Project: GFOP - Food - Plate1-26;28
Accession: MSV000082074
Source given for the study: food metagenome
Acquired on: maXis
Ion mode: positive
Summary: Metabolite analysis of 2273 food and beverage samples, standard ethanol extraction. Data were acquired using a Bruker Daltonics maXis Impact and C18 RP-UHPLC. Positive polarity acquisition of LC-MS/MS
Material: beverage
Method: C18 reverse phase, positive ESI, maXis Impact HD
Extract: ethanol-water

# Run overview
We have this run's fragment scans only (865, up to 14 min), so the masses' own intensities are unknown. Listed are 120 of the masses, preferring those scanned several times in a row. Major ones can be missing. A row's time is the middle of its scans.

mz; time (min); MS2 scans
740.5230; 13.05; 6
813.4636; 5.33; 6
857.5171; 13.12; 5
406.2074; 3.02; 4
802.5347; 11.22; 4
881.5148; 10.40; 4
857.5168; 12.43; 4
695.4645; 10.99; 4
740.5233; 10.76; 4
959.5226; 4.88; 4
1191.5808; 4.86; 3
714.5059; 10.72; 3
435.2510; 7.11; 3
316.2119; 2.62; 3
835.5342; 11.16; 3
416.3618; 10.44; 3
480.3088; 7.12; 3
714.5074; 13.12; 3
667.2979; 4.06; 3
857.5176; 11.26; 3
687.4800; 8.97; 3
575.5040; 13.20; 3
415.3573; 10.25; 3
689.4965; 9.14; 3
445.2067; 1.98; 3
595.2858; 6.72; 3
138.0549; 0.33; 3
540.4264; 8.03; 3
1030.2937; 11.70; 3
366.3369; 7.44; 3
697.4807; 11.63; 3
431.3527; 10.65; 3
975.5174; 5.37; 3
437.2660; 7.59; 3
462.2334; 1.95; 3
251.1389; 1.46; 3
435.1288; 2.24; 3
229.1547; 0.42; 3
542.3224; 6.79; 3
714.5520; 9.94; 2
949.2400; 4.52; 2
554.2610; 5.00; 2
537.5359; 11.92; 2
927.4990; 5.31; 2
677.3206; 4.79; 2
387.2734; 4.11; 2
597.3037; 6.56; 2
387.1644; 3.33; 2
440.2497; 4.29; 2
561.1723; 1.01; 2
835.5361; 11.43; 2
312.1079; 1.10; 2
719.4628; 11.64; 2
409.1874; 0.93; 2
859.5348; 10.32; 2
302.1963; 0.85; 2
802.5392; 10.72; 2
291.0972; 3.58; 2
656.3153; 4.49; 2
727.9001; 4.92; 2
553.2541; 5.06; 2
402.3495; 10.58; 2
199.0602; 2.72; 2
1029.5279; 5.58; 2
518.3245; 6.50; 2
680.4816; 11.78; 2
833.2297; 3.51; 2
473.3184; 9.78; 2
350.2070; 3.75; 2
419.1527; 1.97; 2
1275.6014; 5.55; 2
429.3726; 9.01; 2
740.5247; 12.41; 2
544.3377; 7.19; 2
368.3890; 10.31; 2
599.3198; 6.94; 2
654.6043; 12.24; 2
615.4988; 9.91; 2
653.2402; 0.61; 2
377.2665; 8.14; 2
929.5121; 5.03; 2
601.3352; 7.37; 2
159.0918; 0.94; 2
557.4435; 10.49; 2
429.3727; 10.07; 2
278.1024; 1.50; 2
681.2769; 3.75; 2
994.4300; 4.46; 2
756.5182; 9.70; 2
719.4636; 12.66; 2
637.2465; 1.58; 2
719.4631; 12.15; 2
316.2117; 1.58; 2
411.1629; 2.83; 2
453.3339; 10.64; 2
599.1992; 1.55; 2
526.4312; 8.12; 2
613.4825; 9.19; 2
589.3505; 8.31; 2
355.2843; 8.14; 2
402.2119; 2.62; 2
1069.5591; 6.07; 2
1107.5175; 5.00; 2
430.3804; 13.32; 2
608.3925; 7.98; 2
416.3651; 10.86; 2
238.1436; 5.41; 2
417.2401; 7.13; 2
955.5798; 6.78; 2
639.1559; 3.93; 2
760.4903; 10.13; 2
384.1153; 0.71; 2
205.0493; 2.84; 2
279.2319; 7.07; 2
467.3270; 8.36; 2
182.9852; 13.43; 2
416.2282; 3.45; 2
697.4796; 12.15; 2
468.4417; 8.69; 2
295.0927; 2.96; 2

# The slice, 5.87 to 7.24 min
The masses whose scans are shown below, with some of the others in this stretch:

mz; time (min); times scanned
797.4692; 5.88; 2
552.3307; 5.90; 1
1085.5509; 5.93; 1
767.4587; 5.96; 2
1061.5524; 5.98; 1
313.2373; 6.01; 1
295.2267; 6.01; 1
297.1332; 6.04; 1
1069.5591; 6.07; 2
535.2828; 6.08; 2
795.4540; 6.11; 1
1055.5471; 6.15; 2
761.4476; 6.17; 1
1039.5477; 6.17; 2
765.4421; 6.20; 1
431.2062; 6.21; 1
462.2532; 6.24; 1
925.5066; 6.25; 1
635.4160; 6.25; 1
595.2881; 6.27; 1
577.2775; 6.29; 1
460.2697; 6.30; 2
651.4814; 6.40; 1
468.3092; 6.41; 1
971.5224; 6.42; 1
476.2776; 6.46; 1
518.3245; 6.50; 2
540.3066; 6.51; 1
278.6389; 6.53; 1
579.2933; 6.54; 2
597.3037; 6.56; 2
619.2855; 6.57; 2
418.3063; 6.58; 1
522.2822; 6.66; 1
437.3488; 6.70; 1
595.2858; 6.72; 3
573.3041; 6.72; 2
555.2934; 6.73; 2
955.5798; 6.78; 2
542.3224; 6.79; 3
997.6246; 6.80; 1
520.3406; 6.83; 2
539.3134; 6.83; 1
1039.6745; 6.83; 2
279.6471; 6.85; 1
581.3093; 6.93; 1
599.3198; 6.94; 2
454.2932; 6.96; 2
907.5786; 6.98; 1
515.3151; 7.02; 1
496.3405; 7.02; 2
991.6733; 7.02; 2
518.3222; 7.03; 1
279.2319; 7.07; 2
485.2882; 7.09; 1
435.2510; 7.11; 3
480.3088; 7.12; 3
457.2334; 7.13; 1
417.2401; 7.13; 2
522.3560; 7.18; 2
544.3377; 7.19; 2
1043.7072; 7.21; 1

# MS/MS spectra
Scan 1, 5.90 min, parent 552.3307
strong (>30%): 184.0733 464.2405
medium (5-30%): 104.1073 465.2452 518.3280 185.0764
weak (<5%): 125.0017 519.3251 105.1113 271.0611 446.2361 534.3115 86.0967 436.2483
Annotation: Ion C26H51NO9P+, likely [M+H]+ of C26H50NO9P; structure open. Estimated probability 0.98. Likely class: Glycerophospholipids.
Fragment ions:
- 104.1073 = C5H14NO+
- 184.0733 = C5H15NO4P+
- 464.2405 = C21H39NO8P+ (C5H12O lost)

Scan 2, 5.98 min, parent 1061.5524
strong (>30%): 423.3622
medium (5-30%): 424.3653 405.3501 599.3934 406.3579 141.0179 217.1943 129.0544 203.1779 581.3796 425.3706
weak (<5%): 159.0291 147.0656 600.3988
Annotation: Ion C52H85O22+, likely [M+H]+ of C52H84O22; structure open. Estimated probability 0.84.
Fragment ions:
- 129.0544 = C6H9O3+
- 141.0179 = C6H5O4+
- 147.0656 = C6H11O4+
- 159.0291 = C6H7O5+
- 217.1943 = C16H25+
- 405.3501 = C30H45+
- 423.3622 = C30H47O+
- 599.3934 = C36H55O7+

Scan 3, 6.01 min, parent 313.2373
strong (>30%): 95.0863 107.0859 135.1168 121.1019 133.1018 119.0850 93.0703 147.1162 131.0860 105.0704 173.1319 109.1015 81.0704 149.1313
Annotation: The ion is C18H33O4+. Estimated probability 1.00.
Fragment ions:
- 81.0704 = C6H9+
- 93.0703 = C7H9+
- 95.0863 = C7H11+
- 105.0704 = C8H9+
- 107.0859 = C8H11+
- 109.1015 = C8H13+
- 119.0850 = C9H11+
- 121.1019 = C9H13+
- 131.0860 = C10H11+
- 133.1018 = C10H13+
- 135.1168 = C10H15+
- 147.1162 = C11H15+

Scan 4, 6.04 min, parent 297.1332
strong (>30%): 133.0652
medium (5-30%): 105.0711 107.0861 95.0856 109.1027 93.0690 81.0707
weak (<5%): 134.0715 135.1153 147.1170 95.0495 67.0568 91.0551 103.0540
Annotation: Ion C15H21O6+, likely [M+H]+ of C15H20O6; structure open. Estimated probability 0.90.
Fragment ions:
- 81.0707 = C6H9+
- 93.0690 = C7H9+
- 95.0495 = C6H7O+
- 95.0856 = C7H11+
- 107.0861 = C8H11+
- 133.0652 = C9H9O+
- 147.1170 = C11H15+

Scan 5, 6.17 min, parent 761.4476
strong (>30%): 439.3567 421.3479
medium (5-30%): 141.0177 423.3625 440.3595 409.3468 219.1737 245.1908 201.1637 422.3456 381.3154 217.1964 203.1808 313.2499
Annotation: Best ion formula, uncertain: C42H65O12+. Estimated probability 0.87.
Fragment ions:
- 141.0177 = C6H5O4+
- 201.1637 = C15H21+
- 219.1737 = C15H23O+
- 245.1908 = C17H25O+
- 381.3154 = C27H41O+
- 409.3468 = C29H45O+
- 421.3479 = C30H45O+
- 423.3625 = C30H47O+
- 439.3567 = C30H47O2+

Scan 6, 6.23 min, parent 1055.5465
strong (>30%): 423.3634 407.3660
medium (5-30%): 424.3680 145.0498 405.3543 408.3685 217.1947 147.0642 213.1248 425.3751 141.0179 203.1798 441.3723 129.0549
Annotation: Fragments with one fitting formula: 145.0498 C6H9O4+, 129.0549 C6H9O3+.

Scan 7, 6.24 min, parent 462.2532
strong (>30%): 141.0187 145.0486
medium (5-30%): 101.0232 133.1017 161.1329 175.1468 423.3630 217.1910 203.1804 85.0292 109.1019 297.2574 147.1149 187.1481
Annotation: Fragments with one fitting formula: 161.1329 C12H17+, 141.0187 C6H5O4+, 133.1017 C10H13+, 109.1019 C8H13+, 101.0232 C4H5O3+.

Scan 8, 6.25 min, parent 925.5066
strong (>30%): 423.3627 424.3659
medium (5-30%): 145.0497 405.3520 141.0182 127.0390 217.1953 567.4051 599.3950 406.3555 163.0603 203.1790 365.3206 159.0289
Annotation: Fragments with one fitting formula: 163.0603 C6H11O5+, 159.0289 C6H7O5+, 145.0497 C6H9O4+, 141.0182 C6H5O4+, 127.0390 C6H7O3+.

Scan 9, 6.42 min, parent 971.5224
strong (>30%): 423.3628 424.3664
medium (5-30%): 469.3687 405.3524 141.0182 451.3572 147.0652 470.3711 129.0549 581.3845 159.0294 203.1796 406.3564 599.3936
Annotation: Ion C49H79O19+, likely [M+H]+ of C49H78O19; structure open. Estimated probability 0.95.
Fragment ions:
- 129.0549 = C6H9O3+
- 141.0182 = C6H5O4+
- 147.0652 = C6H11O4+
- 159.0294 = C6H7O5+
- 203.1796 = C15H23+
- 405.3524 = C30H45+
- 423.3628 = C30H47O+
- 451.3572 = C31H47O2+
- 469.3687 = C31H49O3+
- 581.3845 = C36H53O6+
- 599.3936 = C36H55O7+

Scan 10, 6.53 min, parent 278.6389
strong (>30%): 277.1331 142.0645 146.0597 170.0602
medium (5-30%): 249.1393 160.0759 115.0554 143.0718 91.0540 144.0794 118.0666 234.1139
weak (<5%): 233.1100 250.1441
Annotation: No confident match or formula.

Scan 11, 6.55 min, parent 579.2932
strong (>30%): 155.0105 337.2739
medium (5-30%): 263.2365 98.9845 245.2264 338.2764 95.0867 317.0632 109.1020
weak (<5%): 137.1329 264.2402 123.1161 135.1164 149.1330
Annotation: Best ion formula, uncertain: C27H48O11P+. Estimated probability 0.80. Likely class: Glycerophospholipids.
Fragment ions:
- 98.9845 = H4O4P+
- 109.1020 = C8H13+
- 123.1161 = C9H15+
- 135.1164 = C10H15+
- 137.1329 = C10H17+
- 149.1330 = C11H17+
- 155.0105 = C3H8O5P+
- 245.2264 = C18H29+
- 263.2365 = C18H31O+
- 317.0632 = C9H18O10P+
- 337.2739 = C21H37O3+

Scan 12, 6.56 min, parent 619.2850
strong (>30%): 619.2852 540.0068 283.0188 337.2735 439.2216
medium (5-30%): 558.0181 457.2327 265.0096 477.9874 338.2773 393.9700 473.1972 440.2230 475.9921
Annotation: The ion is C27H49NaO12P+. Estimated probability 0.96. Likely class: Glycerophospholipids.
Fragment ions:
- 265.0096 = C6H11NaO8P+
- 283.0188 = C6H13NaO9P+
- 337.2735 = C21H37O3+
- 439.2216 = C21H37NaO6P+
- 457.2327 = C21H39NaO7P+
- 619.2852 = C27H49NaO12P+ precursor

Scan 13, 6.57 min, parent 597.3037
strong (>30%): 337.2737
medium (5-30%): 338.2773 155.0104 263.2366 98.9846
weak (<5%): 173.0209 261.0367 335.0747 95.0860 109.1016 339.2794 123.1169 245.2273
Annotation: Tentatively the lipid LPI 18:2 (C27H49O12P, [M+H]+). Estimated probability 0.67.
Fragment ions:
- 98.9846 = H4O4P+
- 155.0104 = C3H8O5P+
- 173.0209 = C3H10O6P+
- 261.0367 = C6H14O9P+
- 263.2366 = C18H31O+
- 337.2737 = C21H37O3+

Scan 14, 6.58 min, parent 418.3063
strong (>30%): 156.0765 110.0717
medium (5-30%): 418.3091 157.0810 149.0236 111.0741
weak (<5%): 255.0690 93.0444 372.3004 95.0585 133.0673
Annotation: Ion C24H40N3O3+, likely [M+H]+ of C24H39N3O3; structure open. Estimated probability 0.97. Likely class: Carboxylic acids and derivatives.
Fragment ions:
- 93.0444 = C5H5N2+
- 110.0717 = C5H8N3+
- 149.0236 = C8H5O3+
- 156.0765 = C6H10N3O2+
- 372.3004 = C23H38N3O+ (CH2O2 lost)
- 418.3091 = C24H40N3O3+ precursor

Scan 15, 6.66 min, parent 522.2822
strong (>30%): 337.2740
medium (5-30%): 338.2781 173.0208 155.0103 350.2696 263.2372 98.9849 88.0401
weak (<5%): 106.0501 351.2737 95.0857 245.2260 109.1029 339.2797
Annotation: Likely the lipid LPS 18:2 (C24H44NO9P, [M+H]+). Estimated probability 0.72.
Fragment ions:
- 88.0401 = C3H6NO2+
- 98.9849 = H4O4P+
- 155.0103 = C3H8O5P+
- 173.0208 = C3H10O6P+
- 263.2372 = C18H31O+
- 337.2740 = C21H37O3+
- 350.2696 = C21H36NO3+

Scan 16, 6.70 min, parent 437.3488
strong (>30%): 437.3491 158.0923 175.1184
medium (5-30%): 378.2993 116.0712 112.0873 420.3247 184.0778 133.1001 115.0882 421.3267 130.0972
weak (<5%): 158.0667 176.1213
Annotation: Ion C24H45N4O3+, likely [M+H]+ of C24H44N4O3; structure open. Estimated probability 0.98. Likely class: Carboxylic acids and derivatives.
Fragment ions:
- 112.0873 = C5H10N3+
- 116.0712 = C5H10NO2+
- 130.0972 = C5H12N3O+
- 158.0923 = C6H12N3O2+
- 175.1184 = C6H15N4O2+
- 437.3491 = C24H45N4O3+ precursor

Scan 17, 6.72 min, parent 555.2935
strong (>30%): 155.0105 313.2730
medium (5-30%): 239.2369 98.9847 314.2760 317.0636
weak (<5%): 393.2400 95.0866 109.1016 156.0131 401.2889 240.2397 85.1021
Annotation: Likely the lipid LPI 16:0 (C25H49O12P, [M+H-H2O]+). Estimated probability 0.82.
Fragment ions:
- 98.9847 = H4O4P+
- 155.0105 = C3H8O5P+
- 239.2369 = C16H31O+
- 313.2730 = C19H37O3+
- 317.0636 = C9H18O10P+
- 393.2400 = C19H38O6P+

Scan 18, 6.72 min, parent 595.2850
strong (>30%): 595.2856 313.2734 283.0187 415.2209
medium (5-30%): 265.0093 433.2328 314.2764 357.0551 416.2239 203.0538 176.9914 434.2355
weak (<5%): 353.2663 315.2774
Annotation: Likely the lipid LPI 16:0 (C25H49O12P, [M+Na]+). Estimated probability 0.81.
Fragment ions:
- 265.0093 = C6H11NaO8P+
- 283.0187 = C6H13NaO9P+
- 313.2734 = C19H37O3+
- 353.2663 = C19H38NaO4+
- 357.0551 = C9H19NaO11P+
- 415.2209 = C19H37NaO6P+
- 433.2328 = C19H39NaO7P+
- 595.2856 = C25H49NaO12P+ precursor

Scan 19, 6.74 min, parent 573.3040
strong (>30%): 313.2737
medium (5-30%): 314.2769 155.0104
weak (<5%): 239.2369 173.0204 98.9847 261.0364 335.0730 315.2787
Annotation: Elutes with scan 18, and together they fit one molecule, C25H49O12P, as [M+Na]+ there and [M+H]+ here. Likely the lipid LPI 16:0 (C25H49O12P, [M+H]+). Estimated probability 0.90.
Fragment ions:
- 155.0104 = C3H8O5P+
- 313.2737 = C19H37O3+

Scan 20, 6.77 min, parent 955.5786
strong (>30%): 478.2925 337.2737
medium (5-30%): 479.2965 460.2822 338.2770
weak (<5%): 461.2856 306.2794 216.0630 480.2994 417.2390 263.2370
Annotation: Best ion formula, uncertain: C46H89N2O14P2+. Estimated probability 0.82. Likely class: Glycerophospholipids.
Fragment ions:
- 216.0630 = C5H15NO6P+
- 306.2794 = C20H36NO+
- 337.2737 = C21H37O3+
- 460.2822 = C23H43NO6P+
- 478.2925 = C23H45NO7P+

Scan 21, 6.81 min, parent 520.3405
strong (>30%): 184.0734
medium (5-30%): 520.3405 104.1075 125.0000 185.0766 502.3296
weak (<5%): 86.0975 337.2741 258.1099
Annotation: lysophosphatidylcholine; LPC 18:2; C26H50NO7P; [M+H]+.
Fragment ions:
- 104.1075 = C5H14NO+
- 125.0000 = C2H6O4P+
- 184.0734 = C5H15NO4P+
- 502.3296 = C26H49NO6P+ (H2O lost)
- 520.3405 = C26H51NO7P+ precursor

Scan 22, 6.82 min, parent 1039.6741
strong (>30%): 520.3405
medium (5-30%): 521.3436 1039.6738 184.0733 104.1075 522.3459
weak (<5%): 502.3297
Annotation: Appears at about the same time as scan 21, and together they fit one molecule, C26H50NO7P, as [M+H]+ there and [2M+H]+ here. That would make the ion C52H101N2O14P2+.

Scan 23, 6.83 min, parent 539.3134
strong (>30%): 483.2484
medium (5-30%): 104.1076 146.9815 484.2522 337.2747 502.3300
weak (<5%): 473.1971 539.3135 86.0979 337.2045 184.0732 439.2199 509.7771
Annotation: Best ion formula, uncertain: C29H48O7P+. This ion alone may not settle the call.

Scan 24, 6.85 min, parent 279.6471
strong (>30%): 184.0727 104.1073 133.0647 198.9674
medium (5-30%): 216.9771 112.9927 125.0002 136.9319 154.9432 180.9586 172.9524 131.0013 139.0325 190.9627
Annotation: No confident match or formula.

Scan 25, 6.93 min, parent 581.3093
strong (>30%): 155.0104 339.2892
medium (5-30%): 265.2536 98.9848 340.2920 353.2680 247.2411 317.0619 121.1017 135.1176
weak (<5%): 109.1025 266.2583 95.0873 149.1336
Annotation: Tentatively the lipid LPI 18:1 (C27H51O12P, [M+H-H2O]+). Estimated probability 0.53.
Fragment ions:
- 98.9848 = H4O4P+
- 121.1017 = C9H13+
- 135.1176 = C10H15+
- 155.0104 = C3H8O5P+
- 247.2411 = C18H31+
- 265.2536 = C18H33O+
- 339.2892 = C21H39O3+
- 353.2680 = C21H37O4+

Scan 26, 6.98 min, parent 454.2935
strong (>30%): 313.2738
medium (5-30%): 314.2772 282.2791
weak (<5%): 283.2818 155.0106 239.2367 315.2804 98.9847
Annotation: Fragments are those of a lysophosphatidylethanolamine. Mass fits LPE 16:0, C21H44NO7P, as [M+H]+.
Fragment ions:
- 282.2791 = C18H36NO+
- 313.2738 = C19H37O3+

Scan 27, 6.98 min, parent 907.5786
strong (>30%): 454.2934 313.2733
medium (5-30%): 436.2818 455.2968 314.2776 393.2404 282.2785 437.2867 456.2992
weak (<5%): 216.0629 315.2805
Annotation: Appears at about the same time as scan 26, and the two masses fit one molecule, C21H44NO7P, as [M+H]+ there and [2M+H]+ here. That would make the ion C42H89N2O14P2+.
Fragment ions:
- 216.0629 = C5H15NO6P+
- 282.2785 = C18H36NO+
- 313.2733 = C19H37O3+
- 393.2404 = C19H38O6P+
- 436.2818 = C21H43NO6P+
- 454.2934 = C21H45NO7P+

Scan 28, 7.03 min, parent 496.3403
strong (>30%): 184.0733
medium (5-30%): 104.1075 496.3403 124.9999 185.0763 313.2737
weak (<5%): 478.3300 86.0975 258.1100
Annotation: Lipid: LPC 16:0 (C24H50NO7P, [M+H]+). The spectrum gives chain length, not branching or attachment site.
Fragment ions:
- 86.0975 = C5H12N+
- 104.1075 = C5H14NO+
- 124.9999 = C2H6O4P+
- 184.0733 = C5H15NO4P+
- 313.2737 = C19H37O3+
- 478.3300 = C24H49NO6P+ (H2O lost)
- 496.3403 = C24H51NO7P+ precursor

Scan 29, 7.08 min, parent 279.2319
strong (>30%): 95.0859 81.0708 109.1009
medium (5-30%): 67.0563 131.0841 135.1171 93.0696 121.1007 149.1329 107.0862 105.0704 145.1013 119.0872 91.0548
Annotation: Likely the lipid FA 18:3 (C18H30O2, [M+H]+). Estimated probability 0.81.
Fragment ions:
- 81.0708 = C6H9+
- 91.0548 = C7H7+
- 93.0696 = C7H9+
- 95.0859 = C7H11+
- 105.0704 = C8H9+
- 107.0862 = C8H11+
- 109.1009 = C8H13+
- 121.1007 = C9H13+
- 135.1171 = C10H15+
- 145.1013 = C11H13+
- 149.1329 = C11H17+

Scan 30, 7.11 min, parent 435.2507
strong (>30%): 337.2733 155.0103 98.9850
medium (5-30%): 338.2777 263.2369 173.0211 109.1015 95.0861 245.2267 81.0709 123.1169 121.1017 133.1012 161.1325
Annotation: Tentatively the lipid LPA 18:2 (C21H39O7P, [M+H]+). Estimated probability 0.58.
Fragment ions:
- 81.0709 = C6H9+
- 95.0861 = C7H11+
- 98.9850 = H4O4P+
- 109.1015 = C8H13+
- 121.1017 = C9H13+
- 123.1169 = C9H15+
- 133.1012 = C10H13+
- 155.0103 = C3H8O5P+
- 161.1325 = C12H17+
- 173.0211 = C3H10O6P+
- 245.2267 = C18H29+
- 263.2369 = C18H31O+
- 337.2733 = C21H37O3+ (H3PO4 lost)

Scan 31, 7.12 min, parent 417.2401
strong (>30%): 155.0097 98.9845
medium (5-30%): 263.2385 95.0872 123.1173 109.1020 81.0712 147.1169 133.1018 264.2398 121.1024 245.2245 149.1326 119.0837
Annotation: Appears at about the same time as scan 30, and the two masses fit one molecule, C21H39O7P, as [M+H]+ there and [M+H-H2O]+ here. The ion is then C21H38O6P+.
Fragment ions:
- 98.9845 = H4O4P+
- 109.1020 = C8H13+
- 123.1173 = C9H15+
- 133.1018 = C10H13+
- 147.1169 = C11H15+
- 149.1326 = C11H17+
- 155.0097 = C3H8O5P+
Ranked candidates for C21H37O6P [M+H]+:
- CPA(18:2(9Z,12Z)/0:0), CCCCCC=CCC=CCCCCCCCC(=O)OCC1COP(=O)(O)O1 43%
- something else 57%

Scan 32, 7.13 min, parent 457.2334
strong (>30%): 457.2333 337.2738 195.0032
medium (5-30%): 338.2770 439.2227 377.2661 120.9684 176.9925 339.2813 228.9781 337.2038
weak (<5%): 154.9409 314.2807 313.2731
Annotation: Comes out with scan 30, and together they fit one molecule, C21H39O7P, as [M+H]+ there and [M+Na]+ here. So this ion is probably C21H39NaO7P+.

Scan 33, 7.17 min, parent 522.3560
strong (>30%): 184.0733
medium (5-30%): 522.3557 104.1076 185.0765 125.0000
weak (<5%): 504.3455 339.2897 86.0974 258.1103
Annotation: Level 3: LPC 18:1 | C26H52NO7P | [M+H]+.
Fragment ions:
- 104.1076 = C5H14NO+
- 125.0000 = C2H6O4P+
- 184.0733 = C5H15NO4P+
- 339.2897 = C21H39O3+
- 504.3455 = C26H51NO6P+ (H2O lost)
- 522.3557 = C26H53NO7P+ precursor

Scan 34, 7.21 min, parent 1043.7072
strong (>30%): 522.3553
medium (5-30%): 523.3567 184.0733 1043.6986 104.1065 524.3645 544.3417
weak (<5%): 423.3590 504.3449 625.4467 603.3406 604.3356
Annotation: Appears at about the same time as scan 33, and the two masses fit one molecule, C26H52NO7P, as [M+H]+ there and [2M+H]+ here. That would make the ion C52H105N2O14P2+.

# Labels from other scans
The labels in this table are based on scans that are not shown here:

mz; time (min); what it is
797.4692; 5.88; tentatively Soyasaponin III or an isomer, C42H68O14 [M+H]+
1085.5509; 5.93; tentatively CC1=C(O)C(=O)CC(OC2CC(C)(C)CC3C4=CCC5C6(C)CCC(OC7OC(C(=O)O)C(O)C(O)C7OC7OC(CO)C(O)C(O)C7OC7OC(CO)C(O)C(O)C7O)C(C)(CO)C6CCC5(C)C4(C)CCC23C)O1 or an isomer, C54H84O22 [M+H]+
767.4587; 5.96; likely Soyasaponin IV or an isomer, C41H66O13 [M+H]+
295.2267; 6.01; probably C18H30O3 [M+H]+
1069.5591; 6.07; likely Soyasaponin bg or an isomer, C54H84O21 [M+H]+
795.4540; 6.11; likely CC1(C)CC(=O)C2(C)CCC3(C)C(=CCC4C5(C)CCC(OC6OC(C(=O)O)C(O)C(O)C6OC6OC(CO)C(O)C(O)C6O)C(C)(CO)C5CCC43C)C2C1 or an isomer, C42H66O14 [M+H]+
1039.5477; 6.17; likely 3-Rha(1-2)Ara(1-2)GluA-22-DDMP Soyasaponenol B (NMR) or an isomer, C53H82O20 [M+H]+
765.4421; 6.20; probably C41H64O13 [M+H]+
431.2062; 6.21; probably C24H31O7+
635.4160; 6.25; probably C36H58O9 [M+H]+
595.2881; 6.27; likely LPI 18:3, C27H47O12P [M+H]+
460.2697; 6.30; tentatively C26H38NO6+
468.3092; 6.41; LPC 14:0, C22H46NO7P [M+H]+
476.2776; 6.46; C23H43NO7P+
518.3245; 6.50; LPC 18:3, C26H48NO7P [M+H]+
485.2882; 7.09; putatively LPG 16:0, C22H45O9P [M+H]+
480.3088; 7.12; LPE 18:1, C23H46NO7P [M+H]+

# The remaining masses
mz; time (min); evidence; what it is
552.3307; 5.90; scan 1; probably C26H50NO9P [M+H]+
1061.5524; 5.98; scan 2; probably C52H84O22 [M+H]+
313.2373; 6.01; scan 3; C18H33O4+
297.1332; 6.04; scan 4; probably C15H20O6 [M+H]+
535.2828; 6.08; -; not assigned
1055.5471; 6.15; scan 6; not assigned
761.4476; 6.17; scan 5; tentatively C42H65O12+
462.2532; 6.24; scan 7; not assigned
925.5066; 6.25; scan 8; not assigned
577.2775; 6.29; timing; probably [M+H-H2O]+ of the molecule that gives 595.2881 (likely LPI 18:3)
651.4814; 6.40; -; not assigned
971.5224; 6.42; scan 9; probably C49H78O19 [M+H]+
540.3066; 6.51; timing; probably [M+Na]+ of the molecule that gives 518.3245 (LPC 18:3)
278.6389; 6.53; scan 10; not assigned
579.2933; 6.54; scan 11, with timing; probably [M+H-H2O]+ of the molecule that gives 597.3037 (tentatively LPI 18:2)
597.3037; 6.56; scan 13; tentatively LPI 18:2, C27H49O12P [M+H]+
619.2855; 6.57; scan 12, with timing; probably [M+Na]+ of the molecule that gives 597.3037 (tentatively LPI 18:2)
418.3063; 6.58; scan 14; probably C24H39N3O3 [M+H]+
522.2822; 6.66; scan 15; likely LPS 18:2, C24H44NO9P [M+H]+
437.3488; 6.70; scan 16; probably C24H44N4O3 [M+H]+
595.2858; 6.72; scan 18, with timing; probably [M+Na]+ of the molecule that gives 573.3041 (likely LPI 16:0)
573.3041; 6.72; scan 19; likely LPI 16:0, C25H49O12P [M+H]+
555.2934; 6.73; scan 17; likely LPI 16:0, C25H49O12P [M+H-H2O]+
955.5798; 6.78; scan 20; tentatively C46H89N2O14P2+
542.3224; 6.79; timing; probably [M+Na]+ of the molecule that gives 520.3406 (LPC 18:2)
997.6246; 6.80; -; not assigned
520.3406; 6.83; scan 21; LPC 18:2, C26H50NO7P [M+H]+
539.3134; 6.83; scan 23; tentatively C29H48O7P+
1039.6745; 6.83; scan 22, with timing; probably [2M+H]+ of the molecule that gives 520.3406 (LPC 18:2)
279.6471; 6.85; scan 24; not assigned
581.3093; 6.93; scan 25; tentatively LPI 18:1, C27H51O12P [M+H-H2O]+
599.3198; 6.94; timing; probably [M+H]+ of the molecule that gives 581.3093 (tentatively LPI 18:1)
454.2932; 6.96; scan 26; LPE 16:0, C21H44NO7P [M+H]+
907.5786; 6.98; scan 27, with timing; probably [2M+H]+ of the molecule that gives 454.2932 (LPE 16:0)
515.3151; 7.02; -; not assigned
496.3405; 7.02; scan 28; LPC 16:0, C24H50NO7P [M+H]+
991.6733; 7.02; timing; probably [2M+H]+ of the molecule that gives 496.3405 (LPC 16:0)
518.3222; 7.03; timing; probably [M+Na]+ of the molecule that gives 496.3405 (LPC 16:0)
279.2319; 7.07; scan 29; likely FA 18:3, C18H30O2 [M+H]+
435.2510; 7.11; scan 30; tentatively LPA 18:2, C21H39O7P [M+H]+
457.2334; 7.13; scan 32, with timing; probably [M+Na]+ of the molecule that gives 435.2510 (tentatively LPA 18:2)
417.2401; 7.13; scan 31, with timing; probably [M+H-H2O]+ of the molecule that gives 435.2510 (tentatively LPA 18:2)
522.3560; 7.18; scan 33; LPC 18:1, C26H52NO7P [M+H]+
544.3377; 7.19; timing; probably [M+Na]+ of the molecule that gives 522.3560 (LPC 18:1)
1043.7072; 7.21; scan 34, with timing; probably [2M+H]+ of the molecule that gives 522.3560 (LPC 18:1)

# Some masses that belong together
- At 6.27 min, 2 masses probably come from one molecule, likely LPI 18:3 (C27H47O12P): 595.2881 [M+H]+ and 577.2775 [M+H-H2O]+.
- At 6.50 min, 2 masses probably come from one molecule, LPC 18:3 (C26H48NO7P): 518.3245 [M+H]+ and 540.3066 [M+Na]+.
- At 6.56 min, 3 masses probably come from one molecule, tentatively LPI 18:2 (C27H49O12P): 597.3037 [M+H]+, 619.2855 [M+Na]+ and 579.2933 [M+H-H2O]+.
- At 6.72 min, 2 masses probably come from one molecule, likely LPI 16:0 (C25H49O12P): 573.3041 [M+H]+ and 595.2858 [M+Na]+.
- At 6.83 min, 3 masses probably come from one molecule, LPC 18:2 (C26H50NO7P): 520.3406 [M+H]+, 542.3224 [M+Na]+ and 1039.6745 [2M+H]+.
- At 6.93 min, 2 masses probably come from one molecule, tentatively LPI 18:1 (C27H51O12P): 581.3093 [M+H-H2O]+ and 599.3198 [M+H]+.
- At 6.96 min, 2 masses probably come from one molecule, LPE 16:0 (C21H44NO7P): 454.2932 [M+H]+ and 907.5786 [2M+H]+.
- At 7.02 min, 3 masses probably come from one molecule, LPC 16:0 (C24H50NO7P): 496.3405 [M+H]+, 518.3222 [M+Na]+ and 991.6733 [2M+H]+.
- At 7.11 min, 3 masses probably come from one molecule, tentatively LPA 18:2 (C21H39O7P): 435.2510 [M+H]+, 457.2334 [M+Na]+ and 417.2401 [M+H-H2O]+.
- At 7.18 min, 3 masses probably come from one molecule, LPC 18:1 (C26H52NO7P): 522.3560 [M+H]+, 544.3377 [M+Na]+ and 1043.7072 [2M+H]+.